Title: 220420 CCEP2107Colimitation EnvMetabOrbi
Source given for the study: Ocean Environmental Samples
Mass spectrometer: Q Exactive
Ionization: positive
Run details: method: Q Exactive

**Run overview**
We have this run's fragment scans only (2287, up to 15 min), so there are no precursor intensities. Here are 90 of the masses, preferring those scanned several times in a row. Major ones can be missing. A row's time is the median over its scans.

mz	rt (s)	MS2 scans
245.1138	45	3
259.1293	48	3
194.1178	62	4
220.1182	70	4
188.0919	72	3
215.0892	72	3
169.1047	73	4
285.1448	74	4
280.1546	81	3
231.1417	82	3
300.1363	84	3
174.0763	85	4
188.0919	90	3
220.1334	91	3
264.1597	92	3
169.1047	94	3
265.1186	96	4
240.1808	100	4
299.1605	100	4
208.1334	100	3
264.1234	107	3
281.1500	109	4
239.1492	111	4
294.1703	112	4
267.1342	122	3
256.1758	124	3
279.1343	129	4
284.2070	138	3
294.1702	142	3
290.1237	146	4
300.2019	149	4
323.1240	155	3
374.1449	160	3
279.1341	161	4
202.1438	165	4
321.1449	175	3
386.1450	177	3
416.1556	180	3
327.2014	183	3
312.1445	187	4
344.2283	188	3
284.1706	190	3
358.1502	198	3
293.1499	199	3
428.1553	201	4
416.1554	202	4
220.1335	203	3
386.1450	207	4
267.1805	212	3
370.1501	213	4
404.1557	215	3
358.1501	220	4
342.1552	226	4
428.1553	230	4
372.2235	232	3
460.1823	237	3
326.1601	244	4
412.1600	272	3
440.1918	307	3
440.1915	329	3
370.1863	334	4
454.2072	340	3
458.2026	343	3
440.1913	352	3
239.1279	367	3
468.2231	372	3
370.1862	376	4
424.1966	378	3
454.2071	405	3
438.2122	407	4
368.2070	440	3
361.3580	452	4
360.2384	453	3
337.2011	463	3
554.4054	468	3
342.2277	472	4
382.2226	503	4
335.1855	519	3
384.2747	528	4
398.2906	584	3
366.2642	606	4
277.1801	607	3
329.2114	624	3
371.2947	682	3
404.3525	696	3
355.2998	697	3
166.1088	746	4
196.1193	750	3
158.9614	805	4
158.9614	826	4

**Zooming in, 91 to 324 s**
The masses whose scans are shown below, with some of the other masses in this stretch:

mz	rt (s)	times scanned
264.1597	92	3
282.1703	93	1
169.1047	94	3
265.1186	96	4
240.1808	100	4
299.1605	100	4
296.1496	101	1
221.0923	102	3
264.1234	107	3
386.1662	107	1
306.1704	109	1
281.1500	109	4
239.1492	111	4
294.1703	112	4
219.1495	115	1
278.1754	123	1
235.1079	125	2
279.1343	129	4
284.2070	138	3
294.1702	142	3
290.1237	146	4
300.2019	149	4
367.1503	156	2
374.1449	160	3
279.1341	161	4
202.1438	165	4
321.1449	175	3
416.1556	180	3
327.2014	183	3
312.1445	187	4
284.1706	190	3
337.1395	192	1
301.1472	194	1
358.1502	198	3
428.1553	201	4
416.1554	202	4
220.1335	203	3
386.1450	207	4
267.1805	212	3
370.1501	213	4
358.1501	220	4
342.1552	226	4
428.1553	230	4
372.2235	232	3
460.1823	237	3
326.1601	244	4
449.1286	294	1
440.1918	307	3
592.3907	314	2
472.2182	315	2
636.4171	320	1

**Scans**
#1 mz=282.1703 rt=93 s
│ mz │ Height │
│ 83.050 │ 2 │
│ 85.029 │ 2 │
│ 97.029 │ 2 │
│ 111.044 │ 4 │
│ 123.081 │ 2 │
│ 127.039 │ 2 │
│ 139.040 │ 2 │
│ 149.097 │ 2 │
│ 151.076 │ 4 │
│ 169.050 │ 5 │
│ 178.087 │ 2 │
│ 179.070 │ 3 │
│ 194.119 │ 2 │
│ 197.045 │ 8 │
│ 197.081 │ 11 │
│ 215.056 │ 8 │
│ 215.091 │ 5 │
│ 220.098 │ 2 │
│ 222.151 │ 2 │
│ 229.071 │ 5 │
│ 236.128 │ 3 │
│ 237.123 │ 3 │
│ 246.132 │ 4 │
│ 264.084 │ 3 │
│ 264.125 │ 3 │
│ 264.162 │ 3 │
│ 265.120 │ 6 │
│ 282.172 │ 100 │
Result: Mass differences fit C2H6O to 236.128. Fragments with one fitting formula: 169.050 C8H9O4+, 151.076 C9H11O2+, 127.039 C6H7O3+, 111.044 C6H7O2+, 85.029 C4H5O2+. Formula: undetermined. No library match.

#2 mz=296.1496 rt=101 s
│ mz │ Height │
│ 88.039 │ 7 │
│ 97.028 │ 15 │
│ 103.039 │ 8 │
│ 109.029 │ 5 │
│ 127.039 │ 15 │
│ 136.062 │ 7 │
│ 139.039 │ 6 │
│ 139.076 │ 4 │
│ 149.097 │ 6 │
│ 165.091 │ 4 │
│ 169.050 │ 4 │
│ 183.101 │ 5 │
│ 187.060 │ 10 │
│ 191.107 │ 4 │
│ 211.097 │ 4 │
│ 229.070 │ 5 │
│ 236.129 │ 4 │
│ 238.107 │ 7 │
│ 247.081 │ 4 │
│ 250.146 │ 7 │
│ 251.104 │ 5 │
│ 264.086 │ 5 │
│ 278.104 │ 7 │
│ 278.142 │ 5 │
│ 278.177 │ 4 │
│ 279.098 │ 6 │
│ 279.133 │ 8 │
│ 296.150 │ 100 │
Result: Fragment formulas: 187.060 C8H11O5+, 127.039 C6H7O3+, 103.039 C4H7O3+, 97.028 C5H5O2+. Composition C15H22NO5+; not identified further.

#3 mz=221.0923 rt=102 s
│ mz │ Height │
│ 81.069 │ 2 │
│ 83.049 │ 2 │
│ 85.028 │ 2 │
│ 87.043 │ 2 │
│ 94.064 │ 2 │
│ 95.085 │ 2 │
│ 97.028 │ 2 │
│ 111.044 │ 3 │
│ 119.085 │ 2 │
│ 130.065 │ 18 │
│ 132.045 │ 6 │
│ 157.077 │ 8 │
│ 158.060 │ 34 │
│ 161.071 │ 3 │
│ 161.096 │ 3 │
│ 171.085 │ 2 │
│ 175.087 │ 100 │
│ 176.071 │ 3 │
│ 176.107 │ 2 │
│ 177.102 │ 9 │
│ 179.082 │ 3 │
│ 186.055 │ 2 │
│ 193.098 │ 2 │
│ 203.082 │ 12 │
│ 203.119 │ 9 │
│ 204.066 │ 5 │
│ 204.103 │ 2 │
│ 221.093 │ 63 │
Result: Mass differences fit H2O to 203.082, CH2O2 to 175.087. Fragments: 175.087 C10H11N2O+, 158.060 C10H8NO+. [M+H]+ of C11H12N2O3; best candidate, uncertain: Oxindolylalanine, NC(CC1C(=O)Nc2ccccc21)C(=O)O.
Structure candidates for C11H12N2O3 [M+H]+, most likely first: Oxindolylalanine, NC(CC1C(=O)Nc2ccccc21)C(=O)O, p=0.62; O=C(O)C1CC2c3ccccc3NOC2N1, p=0.04; 2-(3-amino-2-oxo-3,4-dihydro-1H-quinolin-4-yl)acetic acid, NC1C(=O)Nc2ccccc2C1CC(=O)O, p=0.04; O=C(O)C1CC2(O)c3ccccc3NC2N1, p=0.03; something else, p=0.27

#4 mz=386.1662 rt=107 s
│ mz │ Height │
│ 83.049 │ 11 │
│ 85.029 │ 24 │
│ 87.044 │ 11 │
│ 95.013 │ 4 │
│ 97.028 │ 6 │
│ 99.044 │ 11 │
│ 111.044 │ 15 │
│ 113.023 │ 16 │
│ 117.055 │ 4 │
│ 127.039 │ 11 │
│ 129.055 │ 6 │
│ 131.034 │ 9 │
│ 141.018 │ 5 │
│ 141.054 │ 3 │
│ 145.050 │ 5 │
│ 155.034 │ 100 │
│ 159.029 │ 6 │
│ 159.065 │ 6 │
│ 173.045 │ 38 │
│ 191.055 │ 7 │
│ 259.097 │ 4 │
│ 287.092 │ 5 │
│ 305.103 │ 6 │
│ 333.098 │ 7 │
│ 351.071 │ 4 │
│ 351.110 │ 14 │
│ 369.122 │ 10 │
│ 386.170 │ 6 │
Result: Assigned product ions: 173.045 C7H9O5+, 155.034 C7H7O4+, 113.023 C5H5O3+, 111.044 C6H7O2+, 99.044 C5H7O2+, 85.029 C4H5O2+. C14H28NO11+; most likely C14H24O11 as [M+NH4]+. No structure assigned. Class: Organooxygen compounds.

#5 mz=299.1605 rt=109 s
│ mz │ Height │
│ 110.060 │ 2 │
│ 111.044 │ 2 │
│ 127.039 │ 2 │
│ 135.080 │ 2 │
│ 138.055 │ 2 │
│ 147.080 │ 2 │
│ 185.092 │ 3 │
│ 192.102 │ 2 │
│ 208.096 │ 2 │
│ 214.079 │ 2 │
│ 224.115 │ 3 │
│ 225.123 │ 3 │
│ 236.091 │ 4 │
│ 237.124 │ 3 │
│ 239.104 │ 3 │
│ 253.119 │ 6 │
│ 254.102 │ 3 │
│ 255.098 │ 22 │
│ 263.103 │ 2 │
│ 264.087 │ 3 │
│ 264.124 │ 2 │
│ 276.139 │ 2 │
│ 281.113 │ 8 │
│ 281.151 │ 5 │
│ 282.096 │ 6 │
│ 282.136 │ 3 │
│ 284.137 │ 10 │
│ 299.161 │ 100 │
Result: Assigned product ions: 255.098 C11H15N2O5+, 253.119 C12H17N2O4+, 236.091 C12H14NO4+. Composition C14H23N2O5+; not identified further.

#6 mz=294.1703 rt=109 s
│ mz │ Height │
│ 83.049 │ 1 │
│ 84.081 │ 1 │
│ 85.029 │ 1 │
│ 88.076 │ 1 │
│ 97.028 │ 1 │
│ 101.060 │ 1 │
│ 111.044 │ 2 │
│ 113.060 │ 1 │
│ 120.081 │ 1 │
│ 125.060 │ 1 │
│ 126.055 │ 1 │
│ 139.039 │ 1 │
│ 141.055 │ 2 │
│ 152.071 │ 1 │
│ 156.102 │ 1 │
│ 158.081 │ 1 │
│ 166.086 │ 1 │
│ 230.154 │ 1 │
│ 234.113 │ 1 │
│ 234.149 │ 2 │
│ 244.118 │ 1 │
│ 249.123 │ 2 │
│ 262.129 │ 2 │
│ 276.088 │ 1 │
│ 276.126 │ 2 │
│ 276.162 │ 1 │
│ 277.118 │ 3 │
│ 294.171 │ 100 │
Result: Mass differences fit C2H4O2 to 234.149, CH2O2 + H2O to 230.154. Assigned product ions: 234.149 C14H20NO2+, 141.055 C7H9O3+, 120.081 C8H10N+, 111.044 C6H7O2+, 101.060 C5H9O2+, 88.076 C4H10NO+. Ion formula probably C16H24NO4+.

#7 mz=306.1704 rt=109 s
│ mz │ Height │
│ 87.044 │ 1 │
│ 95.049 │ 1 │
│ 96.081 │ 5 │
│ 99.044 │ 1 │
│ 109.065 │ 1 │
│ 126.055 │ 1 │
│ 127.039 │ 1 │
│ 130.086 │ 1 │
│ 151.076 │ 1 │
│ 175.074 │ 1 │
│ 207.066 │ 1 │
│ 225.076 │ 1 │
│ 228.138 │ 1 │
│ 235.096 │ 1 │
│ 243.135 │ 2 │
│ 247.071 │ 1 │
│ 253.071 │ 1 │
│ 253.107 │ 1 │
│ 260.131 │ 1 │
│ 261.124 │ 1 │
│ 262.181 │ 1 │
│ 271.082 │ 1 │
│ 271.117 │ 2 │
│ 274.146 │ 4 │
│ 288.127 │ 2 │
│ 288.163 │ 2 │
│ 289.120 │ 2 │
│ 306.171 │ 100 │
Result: Mass differences fit CO2 to 262.181. Assigned product ions: 262.181 C16H24NO2+, 130.086 C6H12NO2+, 126.055 C6H8NO2+, 96.081 C6H10N+. Ion formula probably C17H24NO4+.

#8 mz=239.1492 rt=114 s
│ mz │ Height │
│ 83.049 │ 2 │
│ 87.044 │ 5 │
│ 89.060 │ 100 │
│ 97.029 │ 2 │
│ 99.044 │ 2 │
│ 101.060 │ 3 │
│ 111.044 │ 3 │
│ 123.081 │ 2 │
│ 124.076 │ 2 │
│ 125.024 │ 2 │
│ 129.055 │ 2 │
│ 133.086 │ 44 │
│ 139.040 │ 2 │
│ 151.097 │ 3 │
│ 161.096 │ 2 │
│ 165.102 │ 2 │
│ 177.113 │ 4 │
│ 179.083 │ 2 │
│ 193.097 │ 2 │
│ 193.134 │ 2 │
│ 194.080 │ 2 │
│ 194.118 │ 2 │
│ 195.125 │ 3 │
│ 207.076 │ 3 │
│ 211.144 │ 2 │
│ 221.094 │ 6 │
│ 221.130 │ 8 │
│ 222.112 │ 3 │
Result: Fragment formulas: 133.086 C6H13O3+, 89.060 C4H9O2+. Likely pentaethylene glycol, OCCOCCOCCOCCOCCO (C10H22O6, [M+H]+). Class: Organooxygen compounds.
Structure candidates for C10H22O6 [M+H]+, most likely first: pentaethylene glycol, OCCOCCOCCOCCOCCO, p=0.82; something else, p=0.18

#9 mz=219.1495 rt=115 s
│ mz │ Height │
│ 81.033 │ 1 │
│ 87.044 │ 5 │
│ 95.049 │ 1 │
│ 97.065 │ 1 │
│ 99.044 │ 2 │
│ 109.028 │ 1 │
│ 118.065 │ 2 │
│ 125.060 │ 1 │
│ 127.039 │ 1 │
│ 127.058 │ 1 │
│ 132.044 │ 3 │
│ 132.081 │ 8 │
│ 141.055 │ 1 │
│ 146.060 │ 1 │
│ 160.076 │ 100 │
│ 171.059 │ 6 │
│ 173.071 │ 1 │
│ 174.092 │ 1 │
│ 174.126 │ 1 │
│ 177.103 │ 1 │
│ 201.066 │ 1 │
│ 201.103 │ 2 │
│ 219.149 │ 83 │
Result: Peaks explained: 160.076 C10H10NO+, 132.081 C9H10N+. Composition C13H19N2O+; not identified further. Class: Indoles and derivatives.
Structure candidates, most likely first: Cinobufotenine, C[N+](C)(C)CCc1c[nH]c2ccc(O)cc12 as [M]+, p=0.18; N-despropyl ropinirole, CCCNCCc1cccc2c1CC(=O)N2 as [M+H]+, p=0.03; something else, p=0.79

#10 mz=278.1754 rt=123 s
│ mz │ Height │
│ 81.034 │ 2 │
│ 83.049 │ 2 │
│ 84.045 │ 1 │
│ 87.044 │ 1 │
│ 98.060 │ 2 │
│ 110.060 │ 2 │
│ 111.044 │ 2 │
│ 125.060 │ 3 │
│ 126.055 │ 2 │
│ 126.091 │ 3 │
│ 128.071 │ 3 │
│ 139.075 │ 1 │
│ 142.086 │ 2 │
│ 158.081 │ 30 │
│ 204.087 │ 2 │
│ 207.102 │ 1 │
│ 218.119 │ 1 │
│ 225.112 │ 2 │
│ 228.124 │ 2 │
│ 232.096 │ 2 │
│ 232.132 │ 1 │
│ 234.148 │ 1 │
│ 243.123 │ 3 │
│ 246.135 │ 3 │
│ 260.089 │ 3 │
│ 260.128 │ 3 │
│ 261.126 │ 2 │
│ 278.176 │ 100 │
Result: Assigned ions: 158.081 C7H12NO3+, 128.071 C6H10NO2+, 126.091 C7H12NO+, 125.060 C7H9O2+. Composition C16H24NO3+; not identified further.

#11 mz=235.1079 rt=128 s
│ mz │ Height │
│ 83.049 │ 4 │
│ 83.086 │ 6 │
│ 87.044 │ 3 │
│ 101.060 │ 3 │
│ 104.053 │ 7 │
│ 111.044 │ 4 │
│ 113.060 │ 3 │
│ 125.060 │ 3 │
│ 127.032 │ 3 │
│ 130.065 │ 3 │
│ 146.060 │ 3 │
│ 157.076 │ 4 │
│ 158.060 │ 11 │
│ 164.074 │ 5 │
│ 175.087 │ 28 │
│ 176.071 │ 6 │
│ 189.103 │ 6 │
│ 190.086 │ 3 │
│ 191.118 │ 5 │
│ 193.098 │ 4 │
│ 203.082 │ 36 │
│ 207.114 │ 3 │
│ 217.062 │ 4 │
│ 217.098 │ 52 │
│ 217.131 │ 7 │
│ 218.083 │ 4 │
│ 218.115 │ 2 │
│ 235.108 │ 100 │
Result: Assigned product ions: 217.098 C12H13N2O2+, 203.082 C11H11N2O2+, 175.087 C10H11N2O+, 158.060 C10H8NO+. Composition C12H15N2O3+; not identified further.

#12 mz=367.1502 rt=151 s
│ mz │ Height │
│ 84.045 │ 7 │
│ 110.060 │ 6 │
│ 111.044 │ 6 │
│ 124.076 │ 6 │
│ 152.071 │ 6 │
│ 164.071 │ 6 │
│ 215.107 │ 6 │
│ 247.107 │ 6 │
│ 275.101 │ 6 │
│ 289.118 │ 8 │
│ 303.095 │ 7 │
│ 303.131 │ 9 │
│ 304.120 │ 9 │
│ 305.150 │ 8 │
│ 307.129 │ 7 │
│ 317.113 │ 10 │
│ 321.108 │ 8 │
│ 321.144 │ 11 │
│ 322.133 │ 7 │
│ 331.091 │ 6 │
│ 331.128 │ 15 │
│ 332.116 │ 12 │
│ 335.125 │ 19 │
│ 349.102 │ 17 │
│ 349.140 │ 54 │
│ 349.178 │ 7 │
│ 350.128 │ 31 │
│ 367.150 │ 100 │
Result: Mass differences fit H2O to 349.140, CH4O to 335.125, CH2O2 to 321.144, C2H6O to 321.108. Composition C17H23N2O7+; not identified further. This scan alone may not settle the call.

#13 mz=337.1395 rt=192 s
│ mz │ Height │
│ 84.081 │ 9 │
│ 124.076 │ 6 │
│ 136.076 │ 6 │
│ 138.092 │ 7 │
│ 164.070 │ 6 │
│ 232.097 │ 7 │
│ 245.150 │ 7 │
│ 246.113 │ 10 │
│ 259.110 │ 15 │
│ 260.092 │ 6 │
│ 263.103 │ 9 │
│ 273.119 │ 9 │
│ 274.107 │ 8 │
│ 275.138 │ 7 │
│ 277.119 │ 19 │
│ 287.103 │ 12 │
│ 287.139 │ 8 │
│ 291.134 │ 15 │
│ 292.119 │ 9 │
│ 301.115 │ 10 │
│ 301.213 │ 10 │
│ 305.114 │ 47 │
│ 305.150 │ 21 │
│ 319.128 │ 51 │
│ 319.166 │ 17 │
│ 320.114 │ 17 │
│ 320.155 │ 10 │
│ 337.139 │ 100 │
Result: Mass differences fit NH3 to 320.114, H2O to 319.128, CH4O to 305.114, C2H4O2 to 277.119. Peaks explained: 319.128 C16H19N2O5+, 305.114 C15H17N2O5+, 277.119 C14H17N2O4+. Ion formula probably C16H21N2O6+.

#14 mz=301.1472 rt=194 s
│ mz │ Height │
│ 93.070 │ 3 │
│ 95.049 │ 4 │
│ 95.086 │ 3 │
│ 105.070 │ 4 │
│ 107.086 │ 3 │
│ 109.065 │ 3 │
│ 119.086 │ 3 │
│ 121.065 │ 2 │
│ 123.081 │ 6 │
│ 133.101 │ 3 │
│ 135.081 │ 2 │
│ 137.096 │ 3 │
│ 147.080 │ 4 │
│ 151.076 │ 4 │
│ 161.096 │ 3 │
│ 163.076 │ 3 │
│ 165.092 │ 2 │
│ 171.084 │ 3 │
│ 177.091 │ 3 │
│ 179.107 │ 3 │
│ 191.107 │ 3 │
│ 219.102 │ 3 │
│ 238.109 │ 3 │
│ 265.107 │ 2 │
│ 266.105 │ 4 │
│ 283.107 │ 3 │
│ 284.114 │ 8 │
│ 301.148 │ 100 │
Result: Fragments with one fitting formula: 151.076 C9H11O2+, 123.081 C8H11O+, 105.070 C8H9+, 95.086 C7H11+, 95.049 C6H7O+. Formula: undetermined. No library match.

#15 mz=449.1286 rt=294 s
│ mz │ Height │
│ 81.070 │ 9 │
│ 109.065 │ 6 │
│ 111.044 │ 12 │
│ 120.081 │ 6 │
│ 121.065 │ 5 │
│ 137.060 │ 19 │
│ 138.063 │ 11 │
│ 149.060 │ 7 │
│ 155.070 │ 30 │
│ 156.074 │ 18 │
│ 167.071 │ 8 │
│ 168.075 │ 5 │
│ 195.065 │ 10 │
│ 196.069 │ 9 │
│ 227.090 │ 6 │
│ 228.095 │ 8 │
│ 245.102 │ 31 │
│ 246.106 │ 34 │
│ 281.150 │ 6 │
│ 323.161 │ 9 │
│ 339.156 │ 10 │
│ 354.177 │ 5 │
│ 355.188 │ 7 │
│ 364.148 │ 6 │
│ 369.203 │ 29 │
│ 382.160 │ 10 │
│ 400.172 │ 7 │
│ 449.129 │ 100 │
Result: Fragments with one fitting formula: 167.071 C9H11O3+, 155.070 C8H11O3+, 137.060 C8H9O2+, 111.044 C6H7O2+, 81.070 C6H9+. Formula: undetermined. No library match.

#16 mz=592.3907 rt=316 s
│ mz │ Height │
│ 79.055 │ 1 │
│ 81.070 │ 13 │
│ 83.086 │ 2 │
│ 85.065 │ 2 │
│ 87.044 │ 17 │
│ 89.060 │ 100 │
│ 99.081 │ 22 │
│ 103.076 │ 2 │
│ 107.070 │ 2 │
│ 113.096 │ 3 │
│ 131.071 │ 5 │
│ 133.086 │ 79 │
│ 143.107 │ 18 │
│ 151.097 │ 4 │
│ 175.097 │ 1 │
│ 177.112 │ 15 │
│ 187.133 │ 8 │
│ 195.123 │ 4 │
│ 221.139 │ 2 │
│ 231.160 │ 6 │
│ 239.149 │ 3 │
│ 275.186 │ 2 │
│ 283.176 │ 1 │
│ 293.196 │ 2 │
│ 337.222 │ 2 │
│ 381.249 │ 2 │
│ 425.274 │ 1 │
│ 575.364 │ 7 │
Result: Assigned ions: 177.112 C8H17O4+, 143.107 C8H15O2+, 133.086 C6H13O3+, 99.081 C6H11O+, 89.060 C4H9O2+, 87.044 C4H7O2+. C26H58NO13+; most likely C26H54O13 as [M+NH4]+. No structure assigned. Class: Organooxygen compounds.

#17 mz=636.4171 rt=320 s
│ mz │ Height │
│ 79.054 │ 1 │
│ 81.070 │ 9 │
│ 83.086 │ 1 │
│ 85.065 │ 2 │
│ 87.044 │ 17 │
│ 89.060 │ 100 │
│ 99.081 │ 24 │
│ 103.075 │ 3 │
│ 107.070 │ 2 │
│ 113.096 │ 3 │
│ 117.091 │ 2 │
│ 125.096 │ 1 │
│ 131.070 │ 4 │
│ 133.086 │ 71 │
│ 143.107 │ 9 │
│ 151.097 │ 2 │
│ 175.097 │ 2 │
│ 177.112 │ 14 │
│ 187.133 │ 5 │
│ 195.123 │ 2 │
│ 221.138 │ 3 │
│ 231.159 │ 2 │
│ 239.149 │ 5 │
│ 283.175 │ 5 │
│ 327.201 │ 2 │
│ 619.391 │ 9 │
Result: Assigned ions: 619.391 C28H59O14+, 177.112 C8H17O4+, 133.086 C6H13O3+, 99.081 C6H11O+, 89.060 C4H9O2+, 87.044 C4H7O2+. C28H62NO14+; most likely C28H58O14 as [M+NH4]+. No structure assigned.

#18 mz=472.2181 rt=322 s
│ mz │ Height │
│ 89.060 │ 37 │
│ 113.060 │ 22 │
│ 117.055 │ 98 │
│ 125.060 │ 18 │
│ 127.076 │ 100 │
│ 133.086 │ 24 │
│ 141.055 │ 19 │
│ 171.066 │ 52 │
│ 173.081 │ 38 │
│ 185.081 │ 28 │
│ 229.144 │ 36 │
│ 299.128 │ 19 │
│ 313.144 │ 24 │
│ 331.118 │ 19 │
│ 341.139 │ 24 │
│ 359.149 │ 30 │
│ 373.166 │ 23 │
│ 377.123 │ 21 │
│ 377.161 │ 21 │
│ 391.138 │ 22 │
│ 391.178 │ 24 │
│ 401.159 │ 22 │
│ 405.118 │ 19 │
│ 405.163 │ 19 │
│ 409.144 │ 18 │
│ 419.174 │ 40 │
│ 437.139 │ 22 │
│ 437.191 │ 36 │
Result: Peaks explained: 127.076 C7H11O2+, 117.055 C5H9O3+. C22H34NO10+; most likely C22H30O10 as [M+NH4]+. No structure assigned.

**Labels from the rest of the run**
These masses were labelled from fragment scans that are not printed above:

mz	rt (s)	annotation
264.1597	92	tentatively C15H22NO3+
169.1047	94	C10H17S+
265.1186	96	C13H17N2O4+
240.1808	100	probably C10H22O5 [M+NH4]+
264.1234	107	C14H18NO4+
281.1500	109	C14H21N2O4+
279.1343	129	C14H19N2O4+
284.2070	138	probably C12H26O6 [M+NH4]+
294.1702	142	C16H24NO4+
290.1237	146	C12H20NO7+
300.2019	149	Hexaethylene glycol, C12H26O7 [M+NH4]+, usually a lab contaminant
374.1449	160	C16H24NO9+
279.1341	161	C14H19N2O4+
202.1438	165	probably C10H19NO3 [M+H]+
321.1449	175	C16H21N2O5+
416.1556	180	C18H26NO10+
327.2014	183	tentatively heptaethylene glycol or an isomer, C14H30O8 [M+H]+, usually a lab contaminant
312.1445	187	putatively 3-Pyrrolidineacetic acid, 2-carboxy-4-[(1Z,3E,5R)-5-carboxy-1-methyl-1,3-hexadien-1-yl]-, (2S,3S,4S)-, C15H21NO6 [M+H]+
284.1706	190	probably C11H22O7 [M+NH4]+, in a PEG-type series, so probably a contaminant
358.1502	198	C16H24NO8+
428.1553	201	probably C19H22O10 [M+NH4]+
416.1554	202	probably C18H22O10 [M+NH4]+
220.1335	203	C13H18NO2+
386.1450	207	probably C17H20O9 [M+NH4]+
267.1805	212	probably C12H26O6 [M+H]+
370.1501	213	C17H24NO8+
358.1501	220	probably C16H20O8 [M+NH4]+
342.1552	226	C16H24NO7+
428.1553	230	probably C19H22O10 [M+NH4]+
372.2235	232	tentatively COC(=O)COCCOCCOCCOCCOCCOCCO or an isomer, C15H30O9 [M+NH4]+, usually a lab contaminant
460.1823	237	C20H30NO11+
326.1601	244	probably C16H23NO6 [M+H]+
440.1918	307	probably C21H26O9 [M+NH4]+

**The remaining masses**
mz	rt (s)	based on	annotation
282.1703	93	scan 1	no label
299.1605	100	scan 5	C14H23N2O5+
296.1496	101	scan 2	C15H22NO5+
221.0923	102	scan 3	tentatively Oxindolylalanine, C11H12N2O3 [M+H]+
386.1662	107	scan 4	probably C14H24O11 [M+NH4]+
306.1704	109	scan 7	tentatively C17H24NO4+
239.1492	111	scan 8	likely pentaethylene glycol, C10H22O6 [M+H]+, usually a lab contaminant
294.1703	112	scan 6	tentatively C16H24NO4+
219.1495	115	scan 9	C13H19N2O+
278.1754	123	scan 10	C16H24NO3+
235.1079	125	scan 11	C12H15N2O3+
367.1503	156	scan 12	probably C17H23N2O7+
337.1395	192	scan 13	tentatively C16H21N2O6+
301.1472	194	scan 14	no label
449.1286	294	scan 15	no label
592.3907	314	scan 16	probably C26H54O13 [M+NH4]+, in a PEG-type series, so probably a contaminant
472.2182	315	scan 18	probably C22H30O10 [M+NH4]+
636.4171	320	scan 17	probably C28H58O14 [M+NH4]+, in a PEG-type series, so probably a contaminant